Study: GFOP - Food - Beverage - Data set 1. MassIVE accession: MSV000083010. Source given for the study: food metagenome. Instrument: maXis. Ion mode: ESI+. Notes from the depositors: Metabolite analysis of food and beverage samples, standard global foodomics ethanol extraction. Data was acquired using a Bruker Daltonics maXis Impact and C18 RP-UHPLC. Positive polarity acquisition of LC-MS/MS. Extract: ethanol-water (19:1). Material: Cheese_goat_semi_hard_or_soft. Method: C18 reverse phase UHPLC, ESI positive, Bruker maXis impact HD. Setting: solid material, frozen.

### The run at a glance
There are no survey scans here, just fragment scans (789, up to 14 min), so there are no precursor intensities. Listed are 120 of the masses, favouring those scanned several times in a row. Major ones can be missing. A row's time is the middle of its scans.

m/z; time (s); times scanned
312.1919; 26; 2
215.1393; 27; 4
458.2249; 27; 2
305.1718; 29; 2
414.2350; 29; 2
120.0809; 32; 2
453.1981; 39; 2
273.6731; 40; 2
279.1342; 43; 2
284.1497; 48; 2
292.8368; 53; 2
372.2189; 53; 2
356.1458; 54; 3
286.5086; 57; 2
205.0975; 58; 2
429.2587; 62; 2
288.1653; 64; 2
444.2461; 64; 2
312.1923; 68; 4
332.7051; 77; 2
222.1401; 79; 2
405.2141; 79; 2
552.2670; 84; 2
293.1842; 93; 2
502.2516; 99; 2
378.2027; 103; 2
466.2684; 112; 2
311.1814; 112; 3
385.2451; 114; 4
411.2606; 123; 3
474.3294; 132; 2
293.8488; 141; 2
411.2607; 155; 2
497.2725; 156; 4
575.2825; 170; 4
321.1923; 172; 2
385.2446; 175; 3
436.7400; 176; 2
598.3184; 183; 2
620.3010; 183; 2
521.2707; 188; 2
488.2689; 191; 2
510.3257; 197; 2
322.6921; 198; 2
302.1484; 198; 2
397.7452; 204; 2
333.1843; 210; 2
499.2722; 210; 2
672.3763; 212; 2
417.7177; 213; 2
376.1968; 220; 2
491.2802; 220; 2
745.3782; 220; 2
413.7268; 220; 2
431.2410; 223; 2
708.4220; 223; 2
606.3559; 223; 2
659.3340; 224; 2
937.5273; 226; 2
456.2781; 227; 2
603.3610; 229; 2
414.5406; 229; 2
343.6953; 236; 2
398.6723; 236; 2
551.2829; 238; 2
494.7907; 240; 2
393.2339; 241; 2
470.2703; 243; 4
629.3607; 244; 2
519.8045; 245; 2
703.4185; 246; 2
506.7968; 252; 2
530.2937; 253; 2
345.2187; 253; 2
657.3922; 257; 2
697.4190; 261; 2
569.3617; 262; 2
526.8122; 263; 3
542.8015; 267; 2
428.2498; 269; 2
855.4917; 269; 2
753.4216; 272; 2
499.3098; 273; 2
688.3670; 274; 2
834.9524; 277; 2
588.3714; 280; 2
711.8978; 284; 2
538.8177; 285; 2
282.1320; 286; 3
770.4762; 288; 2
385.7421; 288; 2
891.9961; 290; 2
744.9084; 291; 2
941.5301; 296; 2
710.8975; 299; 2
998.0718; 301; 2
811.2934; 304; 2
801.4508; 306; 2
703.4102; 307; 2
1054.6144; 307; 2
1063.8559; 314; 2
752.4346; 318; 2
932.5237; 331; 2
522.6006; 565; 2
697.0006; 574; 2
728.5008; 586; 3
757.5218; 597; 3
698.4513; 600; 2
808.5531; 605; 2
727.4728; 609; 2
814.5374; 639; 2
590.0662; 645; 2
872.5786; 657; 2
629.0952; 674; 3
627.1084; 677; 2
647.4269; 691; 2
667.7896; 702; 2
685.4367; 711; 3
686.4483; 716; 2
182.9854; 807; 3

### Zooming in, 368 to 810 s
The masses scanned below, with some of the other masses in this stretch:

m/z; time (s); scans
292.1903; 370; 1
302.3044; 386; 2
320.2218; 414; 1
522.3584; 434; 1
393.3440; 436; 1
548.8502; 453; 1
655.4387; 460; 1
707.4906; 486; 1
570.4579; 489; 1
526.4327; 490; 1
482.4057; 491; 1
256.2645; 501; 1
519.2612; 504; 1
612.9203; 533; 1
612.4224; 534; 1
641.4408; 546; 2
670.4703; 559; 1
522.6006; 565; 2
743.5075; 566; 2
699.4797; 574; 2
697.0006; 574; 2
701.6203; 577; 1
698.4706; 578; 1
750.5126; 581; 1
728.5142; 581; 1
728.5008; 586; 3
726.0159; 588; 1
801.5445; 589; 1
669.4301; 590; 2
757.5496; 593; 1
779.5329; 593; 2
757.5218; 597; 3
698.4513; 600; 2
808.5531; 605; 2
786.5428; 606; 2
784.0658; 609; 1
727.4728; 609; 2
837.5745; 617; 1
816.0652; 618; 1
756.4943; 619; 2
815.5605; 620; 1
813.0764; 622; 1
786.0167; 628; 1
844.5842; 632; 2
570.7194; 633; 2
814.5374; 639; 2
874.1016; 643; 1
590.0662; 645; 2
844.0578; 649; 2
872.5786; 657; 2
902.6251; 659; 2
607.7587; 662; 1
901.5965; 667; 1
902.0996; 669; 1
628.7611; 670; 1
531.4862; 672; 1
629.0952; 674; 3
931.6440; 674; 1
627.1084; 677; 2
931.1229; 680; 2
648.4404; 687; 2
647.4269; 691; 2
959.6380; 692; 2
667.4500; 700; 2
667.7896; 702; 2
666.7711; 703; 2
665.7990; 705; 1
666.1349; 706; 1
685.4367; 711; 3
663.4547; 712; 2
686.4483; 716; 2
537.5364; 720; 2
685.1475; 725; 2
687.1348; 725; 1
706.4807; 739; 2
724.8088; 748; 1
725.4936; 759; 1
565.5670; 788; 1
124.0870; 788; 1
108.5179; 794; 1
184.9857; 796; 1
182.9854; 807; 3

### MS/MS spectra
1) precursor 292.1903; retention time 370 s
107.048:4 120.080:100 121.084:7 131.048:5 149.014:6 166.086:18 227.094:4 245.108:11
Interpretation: Ion C17H26NO3+, likely [M+H]+ of C17H25NO3; structure open. Likely class: Carboxylic acids and derivatives. A better scan would help confirm this.
Peak formulas, by exact mass:
- 120.080: C8H10N+ (C9H16O3 lost)
- 166.086: C9H12NO2+ (C8H14O lost)
Structure candidates for C17H25NO3 [M+H]+, most likely first:
- Phe-C8:0, CCCCCCCC(=O)NC(Cc1ccccc1)C(=O)O (47%)
- none of these (53%)

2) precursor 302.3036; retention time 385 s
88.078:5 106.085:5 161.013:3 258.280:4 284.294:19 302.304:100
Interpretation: Tentative composition C18H40NO2+.
Peak formulas, by exact mass:
- 258.280: C16H36NO+ (C2H4O lost)
- 284.294: C18H38NO+ (H2O lost)
- 302.304: precursor

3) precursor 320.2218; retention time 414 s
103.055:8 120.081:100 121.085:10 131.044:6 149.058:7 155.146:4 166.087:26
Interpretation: Putatively Phe-C10:0 (C19H29NO3, [M+H]+): CCCCCCCCCC(=O)NC(Cc1ccccc1)C(=O)O.
Peak formulas, by exact mass:
- 103.055: C8H7+
- 120.081: C8H10N+ phenylalanine immonium
- 166.087: C9H12NO2+ (*NC(Cc1ccccc1)C(=O)O)

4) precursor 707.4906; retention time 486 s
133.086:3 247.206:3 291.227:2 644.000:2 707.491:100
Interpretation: Ion C35H72NaO12+, likely [M+Na]+ of C35H72O12; structure open. This ion alone may not settle the call.
Peak formulas, by exact mass:
- 133.086: C6H13O3+
- 247.206: C17H27O+
- 707.491: precursor

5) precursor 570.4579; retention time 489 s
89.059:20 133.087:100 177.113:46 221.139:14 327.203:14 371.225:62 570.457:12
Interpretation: Ion C29H64NO9+, likely [M+NH4]+ of C29H60O9; structure open.
Peak formulas, by exact mass:
- 89.059: C4H9O2+
- 133.087: C6H13O3+
- 177.113: C8H17O4+
- 221.139: C10H21O5+
- 327.203: C14H31O8+
- 570.457: precursor
Structure candidates for C29H60O9 [M+NH4]+, most likely first:
- CCCCCCCCCCCC(C)OCCOCCOCCOCCOCCOCCOCCOCCO (23%)
- CCCCCCCCCCCCCOCCOCCOCCOCCOCCOCCOCCOCCO (6%)
- CCCCCCC(CCCCCC)OCCOCCOCCOCCOCCOCCOCCOCCO (in silico) (3%)
- none of these (68%)

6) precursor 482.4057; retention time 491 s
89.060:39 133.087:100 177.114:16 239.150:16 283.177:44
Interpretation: [M+NH4]+ of C25H52O7; a weak lead is CCCCCCCCCCCCCOCCOCCOCCOCCOCCOCCO or something close to it. Likely class: Organooxygen compounds.
Peak formulas, by exact mass:
- 239.150: C10H23O6+
- 283.177: C12H27O7+ (C13H29N lost)

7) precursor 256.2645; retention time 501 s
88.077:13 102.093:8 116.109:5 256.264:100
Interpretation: Composition C16H34NO+; not identified further. A better scan would help confirm this.

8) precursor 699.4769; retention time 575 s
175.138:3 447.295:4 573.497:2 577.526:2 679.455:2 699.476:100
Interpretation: Tentative composition C39H70O8P+. The selected precursor is its M+2 isotope peak.

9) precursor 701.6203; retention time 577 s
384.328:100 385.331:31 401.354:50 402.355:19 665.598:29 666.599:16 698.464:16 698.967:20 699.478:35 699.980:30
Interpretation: Tentative composition C44H81N2O4+. Likely class: Fatty Acyls.
Peak formulas, by exact mass:
- 384.328: C26H42NO+
- 401.354: C26H45N2O+
- 665.598: C44H77N2O2+ (2 H2O lost)
Structure candidates for C44H80N2O4 [M+H]+, most likely first:
- CCCCCCC(O)CCCCCCCCCCC(=O)NCc1cccc(CNC(=O)CCCCCCCCCCC(O)CCCCCC)c1 (28%)
- CCCCCCC(O)CCCCCCCCCCC(=O)NCc1ccc(CNC(=O)CCCCCCCCCCC(O)CCCCCC)cc1 (17%)
- CCCCCCCC(O)CCCCCCCCCC(=O)NCc1cccc(CNC(=O)CCCCCCCCCC(O)CCCCCCC)c1 (3%)
- none of these (52%)

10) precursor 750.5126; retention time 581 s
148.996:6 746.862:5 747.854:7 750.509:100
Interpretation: Tentative composition C42H73NO8P+. A better scan would help confirm this.

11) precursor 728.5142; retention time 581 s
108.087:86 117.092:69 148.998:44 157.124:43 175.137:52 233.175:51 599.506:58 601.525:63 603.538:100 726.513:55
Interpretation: Tentative composition C40H73NO8P+. The selected precursor is its M+2 isotope peak.

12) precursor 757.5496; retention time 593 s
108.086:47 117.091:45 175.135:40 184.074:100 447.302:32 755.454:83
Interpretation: Ion C41H78N2O8P+, likely [M+NH4]+ of C41H74NO8P; structure open.

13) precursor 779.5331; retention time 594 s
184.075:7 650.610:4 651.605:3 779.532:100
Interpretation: Tentative composition C41H77N2NaO8P+. This ion alone may not settle the call.

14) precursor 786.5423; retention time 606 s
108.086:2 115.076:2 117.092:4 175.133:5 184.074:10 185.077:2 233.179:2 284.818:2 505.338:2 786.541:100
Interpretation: Tentative composition C46H77NO7P+. This ion alone may not settle the call.
Peak formulas, by exact mass:
- 115.076: C6H11O2+
- 117.092: C6H13O2+
- 175.133: C9H19O3+
- 184.074: C5H15NO4P+
- 233.179: C15H23NO+•
- 786.541: precursor

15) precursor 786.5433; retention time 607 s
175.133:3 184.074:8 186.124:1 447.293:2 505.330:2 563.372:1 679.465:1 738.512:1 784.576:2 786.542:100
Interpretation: Tentative composition C46H77NO7P+. This ion alone may not settle the call.
Peak formulas, by exact mass:
- 175.133: C9H19O3+
- 184.074: C5H15NO4P+
- 447.293: C30H39O3+
- 786.542: precursor

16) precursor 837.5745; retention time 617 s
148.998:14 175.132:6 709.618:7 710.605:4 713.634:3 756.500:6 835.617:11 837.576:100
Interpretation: Tentative composition C46H87KO8P+. This ion alone may not settle the call.

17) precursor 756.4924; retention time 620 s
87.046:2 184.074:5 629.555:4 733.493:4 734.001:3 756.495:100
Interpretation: Tentative composition C44H71NO7P+. A better scan would help confirm this.

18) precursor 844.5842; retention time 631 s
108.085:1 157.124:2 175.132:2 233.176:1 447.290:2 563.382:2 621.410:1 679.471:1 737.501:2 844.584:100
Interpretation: Tentative composition C49H83NO8P+. A better scan would help confirm this.

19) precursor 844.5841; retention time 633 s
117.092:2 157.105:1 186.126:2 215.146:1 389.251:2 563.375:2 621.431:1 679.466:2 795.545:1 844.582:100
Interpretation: Tentative composition C49H83NO8P+. A better scan would help confirm this.
Peak formulas, by exact mass:
- 117.092: C6H13O2+
- 621.431: C36H62O6P+
- 844.582: precursor

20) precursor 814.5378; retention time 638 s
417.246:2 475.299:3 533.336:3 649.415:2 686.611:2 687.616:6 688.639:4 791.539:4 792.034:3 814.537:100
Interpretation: Tentative composition C47H77NO8P+. A better scan would help confirm this.

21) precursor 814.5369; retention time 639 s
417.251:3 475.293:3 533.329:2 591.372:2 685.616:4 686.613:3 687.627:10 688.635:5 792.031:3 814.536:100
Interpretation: Composition C45H78NNaO8P+; not identified further. This ion alone may not settle the call.

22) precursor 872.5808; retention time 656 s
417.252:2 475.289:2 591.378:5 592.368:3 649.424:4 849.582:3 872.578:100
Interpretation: Tentative composition C50H83NO9P+. A better scan would help confirm this.
Peak formulas, by exact mass:
- 649.424: C37H62O7P+
- 872.578: precursor

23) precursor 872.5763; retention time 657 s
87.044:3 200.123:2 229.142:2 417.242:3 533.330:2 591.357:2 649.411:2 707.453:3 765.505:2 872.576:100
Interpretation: Tentative composition C50H83NO9P+. A better scan would help confirm this.

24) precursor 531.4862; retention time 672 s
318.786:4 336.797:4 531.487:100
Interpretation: Composition C32H64N2NaO2+; not identified further. This ion alone may not settle the call.

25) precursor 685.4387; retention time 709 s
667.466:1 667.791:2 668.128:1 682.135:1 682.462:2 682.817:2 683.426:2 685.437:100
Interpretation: Composition C42H63NaO4P+; not identified further. This ion alone may not settle the call.

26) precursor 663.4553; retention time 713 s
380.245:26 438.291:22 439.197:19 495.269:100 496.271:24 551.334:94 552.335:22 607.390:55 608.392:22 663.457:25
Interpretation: Composition C42H64O4P+; not identified further. A better scan would help confirm this.

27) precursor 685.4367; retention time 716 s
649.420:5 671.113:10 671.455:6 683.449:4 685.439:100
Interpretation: Composition C42H63NaO4P+; not identified further. This ion alone may not settle the call.

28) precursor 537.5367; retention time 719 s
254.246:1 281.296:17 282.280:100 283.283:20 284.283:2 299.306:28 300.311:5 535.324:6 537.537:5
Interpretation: [M+H]+ of C34H68N2O2; a weak lead is N-[2-(hexadecanoylamino)ethyl]hexadecanamide, CCCCCCCCCCCCCCCC(=O)NCCNC(=O)CCCCCCCCCCCCCCC or something close to it. Likely class: Fatty Acyls.
Peak formulas, by exact mass:
- 281.296: C18H37N2+
- 282.280: C18H36NO+
- 299.306: C18H39N2O+
- 537.537: precursor

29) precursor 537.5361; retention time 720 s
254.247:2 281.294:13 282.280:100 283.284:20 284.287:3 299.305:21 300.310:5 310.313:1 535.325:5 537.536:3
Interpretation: [M+H]+ of C34H68N2O2; a weak lead is N-[2-(hexadecanoylamino)ethyl]hexadecanamide, CCCCCCCCCCCCCCCC(=O)NCCNC(=O)CCCCCCCCCCCCCCC or something close to it. Likely class: Fatty Acyls.
Peak formulas, by exact mass:
- 281.294: C18H37N2+
- 282.280: C18H36NO+
- 299.305: C18H39N2O+
- 537.536: precursor

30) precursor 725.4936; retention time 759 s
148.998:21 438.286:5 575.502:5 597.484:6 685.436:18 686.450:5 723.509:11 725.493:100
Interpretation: Tentative composition C39H73NaO8P+. The selected precursor is its M+2 isotope peak.

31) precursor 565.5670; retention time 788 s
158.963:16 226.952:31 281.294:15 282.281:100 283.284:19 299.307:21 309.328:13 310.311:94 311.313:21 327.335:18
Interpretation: [M+H]+ of C36H72N2O2; a weak lead is N-[2-(hexadecanoylamino)ethyl]octadecanamide, CCCCCCCCCCCCCCCCCC(=O)NCCNC(=O)CCCCCCCCCCCCCCC or something close to it.
Peak formulas, by exact mass:
- 281.294: C18H37N2+
- 282.281: C18H36NO+
- 299.307: C18H39N2O+
- 309.328: C20H41N2+
- 310.311: C20H40NO+

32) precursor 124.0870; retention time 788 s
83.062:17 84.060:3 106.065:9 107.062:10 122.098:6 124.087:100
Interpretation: Composition C6H10N3+; not identified further. A better scan would help confirm this.

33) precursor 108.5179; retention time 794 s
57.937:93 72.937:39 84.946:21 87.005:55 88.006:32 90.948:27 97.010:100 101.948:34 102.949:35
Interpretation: Likely inorganic or metal-containing ion. A better scan would help confirm this.

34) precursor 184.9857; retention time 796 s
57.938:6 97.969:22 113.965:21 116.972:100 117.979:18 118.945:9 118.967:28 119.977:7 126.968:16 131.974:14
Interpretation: Likely inorganic or metal-containing ion.

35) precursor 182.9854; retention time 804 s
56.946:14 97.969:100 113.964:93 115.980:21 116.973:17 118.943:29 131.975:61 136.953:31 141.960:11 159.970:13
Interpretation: Likely inorganic or metal-containing ion.

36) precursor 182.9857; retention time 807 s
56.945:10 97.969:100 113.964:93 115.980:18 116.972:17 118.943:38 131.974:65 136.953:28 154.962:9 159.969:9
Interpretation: Likely inorganic or metal-containing ion.

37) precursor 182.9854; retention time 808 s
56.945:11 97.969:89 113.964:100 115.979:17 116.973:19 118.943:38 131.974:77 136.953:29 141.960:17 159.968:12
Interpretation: Likely inorganic or metal-containing ion.

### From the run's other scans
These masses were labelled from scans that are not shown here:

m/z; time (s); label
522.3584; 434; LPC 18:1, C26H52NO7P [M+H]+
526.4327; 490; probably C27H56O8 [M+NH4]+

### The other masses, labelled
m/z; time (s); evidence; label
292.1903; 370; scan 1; probably C17H25NO3 [M+H]+
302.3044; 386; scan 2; tentatively C18H40NO2+
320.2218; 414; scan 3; putatively Phe-C10:0, C19H29NO3 [M+H]+
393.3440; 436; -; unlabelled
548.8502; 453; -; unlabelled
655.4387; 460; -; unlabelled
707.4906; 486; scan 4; probably C35H72O12 [M+Na]+
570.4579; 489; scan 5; probably C29H60O9 [M+NH4]+
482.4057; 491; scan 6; tentatively CCCCCCCCCCCCCOCCOCCOCCOCCOCCOCCO or an isomer, C25H52O7 [M+NH4]+, usually a lab contaminant
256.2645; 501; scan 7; probably C16H34NO+
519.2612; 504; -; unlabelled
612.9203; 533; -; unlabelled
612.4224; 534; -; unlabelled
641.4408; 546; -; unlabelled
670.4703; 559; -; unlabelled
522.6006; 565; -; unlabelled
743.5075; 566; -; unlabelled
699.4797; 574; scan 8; perhaps an isotope peak of C39H70O8P+
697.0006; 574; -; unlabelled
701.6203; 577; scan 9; tentatively C44H81N2O4+
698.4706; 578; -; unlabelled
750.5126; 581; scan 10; tentatively C42H73NO8P+
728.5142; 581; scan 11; perhaps an isotope peak of C40H73NO8P+
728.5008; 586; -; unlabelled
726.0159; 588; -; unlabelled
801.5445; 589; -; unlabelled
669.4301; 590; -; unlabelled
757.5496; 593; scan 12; probably C41H74NO8P [M+NH4]+
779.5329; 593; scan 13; tentatively C41H77N2NaO8P+
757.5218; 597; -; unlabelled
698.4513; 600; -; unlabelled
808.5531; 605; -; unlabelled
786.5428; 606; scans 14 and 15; tentatively C46H77NO7P+
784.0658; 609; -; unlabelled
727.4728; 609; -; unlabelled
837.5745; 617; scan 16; tentatively C46H87KO8P+
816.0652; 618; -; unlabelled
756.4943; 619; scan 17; tentatively C44H71NO7P+
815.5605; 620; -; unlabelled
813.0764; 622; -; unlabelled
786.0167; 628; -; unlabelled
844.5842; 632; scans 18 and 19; tentatively C49H83NO8P+
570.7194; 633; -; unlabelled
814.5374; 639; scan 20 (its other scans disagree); tentatively C47H77NO8P+
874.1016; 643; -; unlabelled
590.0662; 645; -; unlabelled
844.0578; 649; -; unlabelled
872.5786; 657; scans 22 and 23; tentatively C50H83NO9P+
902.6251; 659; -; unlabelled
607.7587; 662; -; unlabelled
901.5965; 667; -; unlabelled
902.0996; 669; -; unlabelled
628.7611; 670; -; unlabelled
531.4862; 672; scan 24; probably C32H64N2NaO2+
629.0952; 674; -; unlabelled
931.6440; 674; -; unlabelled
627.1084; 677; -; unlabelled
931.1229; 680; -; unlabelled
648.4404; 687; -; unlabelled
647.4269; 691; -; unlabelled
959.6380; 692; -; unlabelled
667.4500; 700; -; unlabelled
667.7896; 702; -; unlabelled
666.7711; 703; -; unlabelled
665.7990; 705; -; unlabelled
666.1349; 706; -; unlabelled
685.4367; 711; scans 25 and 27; probably C42H63NaO4P+
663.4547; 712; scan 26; probably C42H64O4P+
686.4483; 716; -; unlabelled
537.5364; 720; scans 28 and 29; tentatively N-[2-(hexadecanoylamino)ethyl]hexadecanamide or an isomer, C34H68N2O2 [M+H]+, usually a lab contaminant
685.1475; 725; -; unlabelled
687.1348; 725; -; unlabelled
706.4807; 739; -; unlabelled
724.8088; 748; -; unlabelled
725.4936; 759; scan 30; perhaps an isotope peak of C39H73NaO8P+
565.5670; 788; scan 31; tentatively N-[2-(hexadecanoylamino)ethyl]octadecanamide or an isomer, C36H72N2O2 [M+H]+, usually a lab contaminant
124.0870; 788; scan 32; probably C6H10N3+
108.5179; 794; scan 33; probably an inorganic or metal-containing ion
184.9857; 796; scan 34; probably an inorganic or metal-containing ion
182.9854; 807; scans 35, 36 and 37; probably an inorganic or metal-containing ion